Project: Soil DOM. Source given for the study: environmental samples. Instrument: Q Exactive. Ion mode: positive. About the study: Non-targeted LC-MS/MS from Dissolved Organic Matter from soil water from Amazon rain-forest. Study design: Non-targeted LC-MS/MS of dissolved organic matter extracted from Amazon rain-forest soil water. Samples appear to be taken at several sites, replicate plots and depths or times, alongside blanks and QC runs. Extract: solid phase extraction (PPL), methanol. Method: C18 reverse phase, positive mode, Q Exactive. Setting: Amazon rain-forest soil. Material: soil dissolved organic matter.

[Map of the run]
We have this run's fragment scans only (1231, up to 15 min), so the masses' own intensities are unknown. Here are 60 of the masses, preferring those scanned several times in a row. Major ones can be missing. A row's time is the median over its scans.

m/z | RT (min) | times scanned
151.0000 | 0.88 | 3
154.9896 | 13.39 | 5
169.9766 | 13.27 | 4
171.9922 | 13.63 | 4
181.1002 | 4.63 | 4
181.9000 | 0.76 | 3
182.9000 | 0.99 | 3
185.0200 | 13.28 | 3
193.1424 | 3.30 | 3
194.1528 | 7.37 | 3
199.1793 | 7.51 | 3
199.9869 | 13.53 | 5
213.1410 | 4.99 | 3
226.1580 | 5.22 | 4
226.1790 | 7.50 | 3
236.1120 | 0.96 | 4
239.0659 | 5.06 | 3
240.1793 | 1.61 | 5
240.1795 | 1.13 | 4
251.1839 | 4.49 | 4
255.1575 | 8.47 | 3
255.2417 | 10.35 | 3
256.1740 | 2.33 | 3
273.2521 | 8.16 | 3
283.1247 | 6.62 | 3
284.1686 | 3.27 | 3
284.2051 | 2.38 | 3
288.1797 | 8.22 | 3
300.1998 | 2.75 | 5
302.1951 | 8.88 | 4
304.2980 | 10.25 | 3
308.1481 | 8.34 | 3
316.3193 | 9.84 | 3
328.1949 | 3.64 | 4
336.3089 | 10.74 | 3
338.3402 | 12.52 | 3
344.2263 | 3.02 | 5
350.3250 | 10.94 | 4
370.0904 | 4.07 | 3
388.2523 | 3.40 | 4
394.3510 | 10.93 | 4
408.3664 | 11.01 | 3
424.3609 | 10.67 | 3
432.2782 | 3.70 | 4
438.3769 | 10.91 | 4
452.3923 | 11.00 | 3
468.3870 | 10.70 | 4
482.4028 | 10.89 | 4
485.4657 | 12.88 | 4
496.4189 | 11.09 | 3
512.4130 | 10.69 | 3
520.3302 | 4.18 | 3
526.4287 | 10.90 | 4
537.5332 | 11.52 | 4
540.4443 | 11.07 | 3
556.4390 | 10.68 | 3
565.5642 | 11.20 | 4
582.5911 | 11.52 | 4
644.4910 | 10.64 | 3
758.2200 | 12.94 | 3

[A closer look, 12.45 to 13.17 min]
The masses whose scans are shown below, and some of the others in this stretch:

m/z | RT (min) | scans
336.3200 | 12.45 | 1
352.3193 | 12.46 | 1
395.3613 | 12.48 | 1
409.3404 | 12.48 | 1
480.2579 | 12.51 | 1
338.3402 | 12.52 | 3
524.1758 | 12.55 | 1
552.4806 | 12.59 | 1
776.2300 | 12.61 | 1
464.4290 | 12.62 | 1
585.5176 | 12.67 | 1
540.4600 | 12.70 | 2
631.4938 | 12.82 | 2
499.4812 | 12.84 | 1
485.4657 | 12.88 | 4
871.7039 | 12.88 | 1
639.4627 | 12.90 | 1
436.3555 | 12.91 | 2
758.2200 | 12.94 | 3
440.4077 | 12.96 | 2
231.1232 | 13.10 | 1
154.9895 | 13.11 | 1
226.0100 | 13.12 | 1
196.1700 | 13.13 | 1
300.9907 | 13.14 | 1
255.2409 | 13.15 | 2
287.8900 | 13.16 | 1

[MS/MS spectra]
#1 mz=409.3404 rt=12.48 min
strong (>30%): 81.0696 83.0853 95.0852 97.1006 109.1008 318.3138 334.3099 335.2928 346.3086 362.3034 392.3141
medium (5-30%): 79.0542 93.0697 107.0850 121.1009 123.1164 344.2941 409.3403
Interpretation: The ion is C24H45N2O3+.
Fragment ions:
79.0542 C6H7+
81.0696 C6H9+
83.0853 C6H11+
93.0697 C7H9+
95.0852 C7H11+
97.1006 C7H13+
107.0850 C8H11+
109.1008 C8H13+
121.1009 C9H13+
123.1164 C9H15+
318.3138 C22H40N+ (C2H5NO3 lost)
334.3099 C22H40NO+ (C2H5NO2 lost)
335.2928 C22H39O2+ (C2H6N2O lost)
344.2941 C23H38NO+
346.3086 C23H40NO+ (CH5NO2 lost)
362.3034 C23H40NO2+ (CH5NO lost)
392.3141 C24H42NO3+ (NH3 lost)
409.3403 C24H45N2O3+ (precursor)

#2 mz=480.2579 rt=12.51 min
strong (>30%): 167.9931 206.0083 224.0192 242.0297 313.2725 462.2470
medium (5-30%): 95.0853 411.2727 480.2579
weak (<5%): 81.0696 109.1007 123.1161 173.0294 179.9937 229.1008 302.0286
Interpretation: Tentative formulas, best first: C26H42NO3S2+, score 0.27. Losses from the precursor: H2O to 462.2470. Fragments with one fitting formula: 95.0853 C7H11+.

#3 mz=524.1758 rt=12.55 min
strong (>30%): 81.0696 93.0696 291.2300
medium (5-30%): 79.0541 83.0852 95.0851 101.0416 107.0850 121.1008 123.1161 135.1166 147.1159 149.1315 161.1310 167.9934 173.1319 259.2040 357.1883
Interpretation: Tentative formulas, best first: C21H34NO12S+, score 0.21; C25H34NO7S2+, score 0.17. Fragments with one fitting formula: 173.1319 C13H17+, 161.1310 C12H17+, 149.1315 C11H17+, 147.1159 C11H15+, 135.1166 C10H15+, 123.1161 C9H15+, 121.1008 C9H13+, 107.0850 C8H11+, 95.0851 C7H11+, 93.0696 C7H9+, 83.0852 C6H11+, 81.0696 C6H9+, 79.0541 C6H7+.

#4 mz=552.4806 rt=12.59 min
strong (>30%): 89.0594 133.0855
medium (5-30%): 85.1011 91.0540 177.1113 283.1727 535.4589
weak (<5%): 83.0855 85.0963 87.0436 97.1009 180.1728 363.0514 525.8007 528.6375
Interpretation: Tentatively CCCCCCCCCCCCCCCCCCOCCOCCOCCOCCOCCOCCO or a related isomer (C30H62O7, [M+NH4]+). Class: Organooxygen compounds.
Fragment ions:
85.1011 C6H13+
87.0436 C4H7O2+
91.0540 C7H7+
97.1009 C7H13+
283.1727 C12H27O7+

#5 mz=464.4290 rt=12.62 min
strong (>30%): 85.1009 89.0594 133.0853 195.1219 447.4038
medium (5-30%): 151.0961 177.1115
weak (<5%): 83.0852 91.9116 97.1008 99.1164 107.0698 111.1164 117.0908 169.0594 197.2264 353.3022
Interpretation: Tentatively 2-[2-[2-(2-octadecoxyethoxy)ethoxy]ethoxy]ethanol, CCCCCCCCCCCCCCCCCCOCCOCCOCCOCCO or a related isomer (C26H54O5, [M+NH4]+).
Fragment ions:
85.1009 C6H13+
107.0698 C4H11O3+
117.0908 C6H13O2+
151.0961 C6H15O4+
195.1219 C8H19O5+
447.4038 C26H55O5+ (NH3 lost)

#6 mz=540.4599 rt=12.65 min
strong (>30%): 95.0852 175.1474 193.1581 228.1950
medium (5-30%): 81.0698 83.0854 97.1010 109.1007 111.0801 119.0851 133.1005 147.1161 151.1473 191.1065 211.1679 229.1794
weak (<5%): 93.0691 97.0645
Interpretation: Tentative composition C32H62NO5+.
Fragment ions:
81.0698 C6H9+
83.0854 C6H11+
93.0691 C7H9+
95.0852 C7H11+
97.1010 C7H13+
109.1007 C8H13+
111.0801 C7H11O+
119.0851 C9H11+
133.1005 C10H13+
147.1161 C11H15+
151.1473 C11H19+
175.1474 C13H19+
191.1065 C12H15O2+
193.1581 C13H21O+
211.1679 C13H23O2+
228.1950 C13H26NO2+
229.1794 C13H25O3+

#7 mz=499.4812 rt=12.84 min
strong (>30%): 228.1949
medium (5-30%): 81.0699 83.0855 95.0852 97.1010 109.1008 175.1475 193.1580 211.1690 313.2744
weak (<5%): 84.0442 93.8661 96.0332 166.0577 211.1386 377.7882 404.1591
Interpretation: Tentative formulas, best first: C30H63N2O3+, score 0.89. The first would be C30H62N2O3 as [M+H]+. Assuming C30H63N2O3+: fragment formulas: 228.1949 C13H26NO2+, 211.1690 C13H23O2+, 193.1580 C13H21O+, 175.1475 C13H19+, 109.1008 C8H13+, 97.1010 C7H13+, 95.0852 C7H11+, 83.0855 C6H11+, 81.0699 C6H9+.

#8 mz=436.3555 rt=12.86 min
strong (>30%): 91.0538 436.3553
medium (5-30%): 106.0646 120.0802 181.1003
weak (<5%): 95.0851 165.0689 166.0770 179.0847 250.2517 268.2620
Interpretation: The ion is C30H46NO+.
Fragment ions:
91.0538 C7H7+
106.0646 C7H8N+
120.0802 C8H10N+
181.1003 C14H13+
436.3553 C30H46NO+ (precursor)

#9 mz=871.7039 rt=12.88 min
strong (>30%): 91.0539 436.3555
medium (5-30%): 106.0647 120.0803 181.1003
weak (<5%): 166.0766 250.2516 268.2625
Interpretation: Tentatively N,N-dibenzylhexadecanamide, CCCCCCCCCCCCCCCC(=O)N(Cc1ccccc1)Cc1ccccc1 or a related isomer (C30H45NO, [2M+H]+). Another ion of the same compound would help confirm this.
Fragment ions:
91.0539 C7H7+
106.0647 C7H8N+
120.0803 C8H10N+
181.1003 C14H13+
436.3555 C30H46NO+

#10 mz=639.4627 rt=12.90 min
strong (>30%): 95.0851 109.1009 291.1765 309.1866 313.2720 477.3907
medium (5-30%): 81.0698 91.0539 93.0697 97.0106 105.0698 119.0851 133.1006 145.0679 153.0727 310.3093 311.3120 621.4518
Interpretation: Tentative formulas, best first: C37H67O6S+, score 0.13. Losses from the precursor: H2O to 621.4518. Fragments with one fitting formula: 133.1006 C10H13+, 119.0851 C9H11+, 109.1009 C8H13+, 105.0698 C8H9+, 95.0851 C7H11+, 93.0697 C7H9+, 91.0539 C7H7+, 81.0698 C6H9+.

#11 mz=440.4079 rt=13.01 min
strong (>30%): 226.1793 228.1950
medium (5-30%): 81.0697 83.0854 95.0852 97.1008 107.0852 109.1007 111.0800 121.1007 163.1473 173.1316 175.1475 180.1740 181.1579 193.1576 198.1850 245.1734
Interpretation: C27H54NO3+ fits the precursor's mass; [M+H]+ of C27H53NO3. Structure not assigned.
Fragment ions:
81.0697 C6H9+
83.0854 C6H11+
95.0852 C7H11+
97.1008 C7H13+
107.0852 C8H11+
109.1007 C8H13+
111.0800 C7H11O+
121.1007 C9H13+
163.1473 C12H19+
173.1316 C13H17+
175.1475 C13H19+
180.1740 C12H22N+
181.1579 C12H21O+
193.1576 C13H21O+
198.1850 C12H24NO+
226.1793 C13H24NO2+
228.1950 C13H26NO2+

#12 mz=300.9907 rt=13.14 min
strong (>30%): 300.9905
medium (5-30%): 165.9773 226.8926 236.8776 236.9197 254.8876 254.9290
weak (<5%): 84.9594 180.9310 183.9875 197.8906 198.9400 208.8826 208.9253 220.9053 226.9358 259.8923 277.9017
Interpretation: C14H9N2S3+; most likely C14H8N2S3 as [M+H]+. No structure assigned.

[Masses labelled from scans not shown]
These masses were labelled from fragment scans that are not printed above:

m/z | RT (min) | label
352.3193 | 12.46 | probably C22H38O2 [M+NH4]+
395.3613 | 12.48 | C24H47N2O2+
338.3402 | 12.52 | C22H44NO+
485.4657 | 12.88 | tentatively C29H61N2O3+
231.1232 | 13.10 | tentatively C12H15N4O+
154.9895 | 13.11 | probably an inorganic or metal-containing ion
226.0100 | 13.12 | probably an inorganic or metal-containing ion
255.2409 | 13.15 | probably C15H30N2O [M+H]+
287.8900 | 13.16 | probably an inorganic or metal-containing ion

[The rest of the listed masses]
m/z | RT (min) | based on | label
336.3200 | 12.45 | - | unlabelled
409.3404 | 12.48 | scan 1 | C24H45N2O3+
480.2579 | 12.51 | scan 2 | unlabelled
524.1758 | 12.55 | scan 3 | unlabelled
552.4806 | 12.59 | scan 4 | tentatively CCCCCCCCCCCCCCCCCCOCCOCCOCCOCCOCCOCCO or an isomer, C30H62O7 [M+NH4]+, usually a lab contaminant
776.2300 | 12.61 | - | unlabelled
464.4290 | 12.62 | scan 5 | tentatively 2-[2-[2-(2-octadecoxyethoxy)ethoxy]ethoxy]ethanol or an isomer, C26H54O5 [M+NH4]+, usually a lab contaminant
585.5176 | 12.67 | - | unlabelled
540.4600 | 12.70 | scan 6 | tentatively C32H62NO5+
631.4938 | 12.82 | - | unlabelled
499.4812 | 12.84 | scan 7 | unlabelled
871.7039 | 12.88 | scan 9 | tentatively N,N-dibenzylhexadecanamide or an isomer, C30H45NO [2M+H]+, usually a lab contaminant
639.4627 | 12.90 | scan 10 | unlabelled
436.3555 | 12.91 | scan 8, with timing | probably [M+H]+ of the molecule that gives 871.7039 (tentatively N,N-dibenzylhexadecanamide or an isomer), usually a lab contaminant
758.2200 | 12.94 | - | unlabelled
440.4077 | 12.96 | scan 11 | probably C27H53NO3 [M+H]+
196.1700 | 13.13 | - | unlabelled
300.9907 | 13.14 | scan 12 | probably C14H8N2S3 [M+H]+

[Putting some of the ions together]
- At 12.88 min, 2 masses probably come from one molecule, tentatively N,N-dibenzylhexadecanamide or an isomer (C30H45NO), usually a lab contaminant: 871.7039 [2M+H]+ and 436.3555 [M+H]+.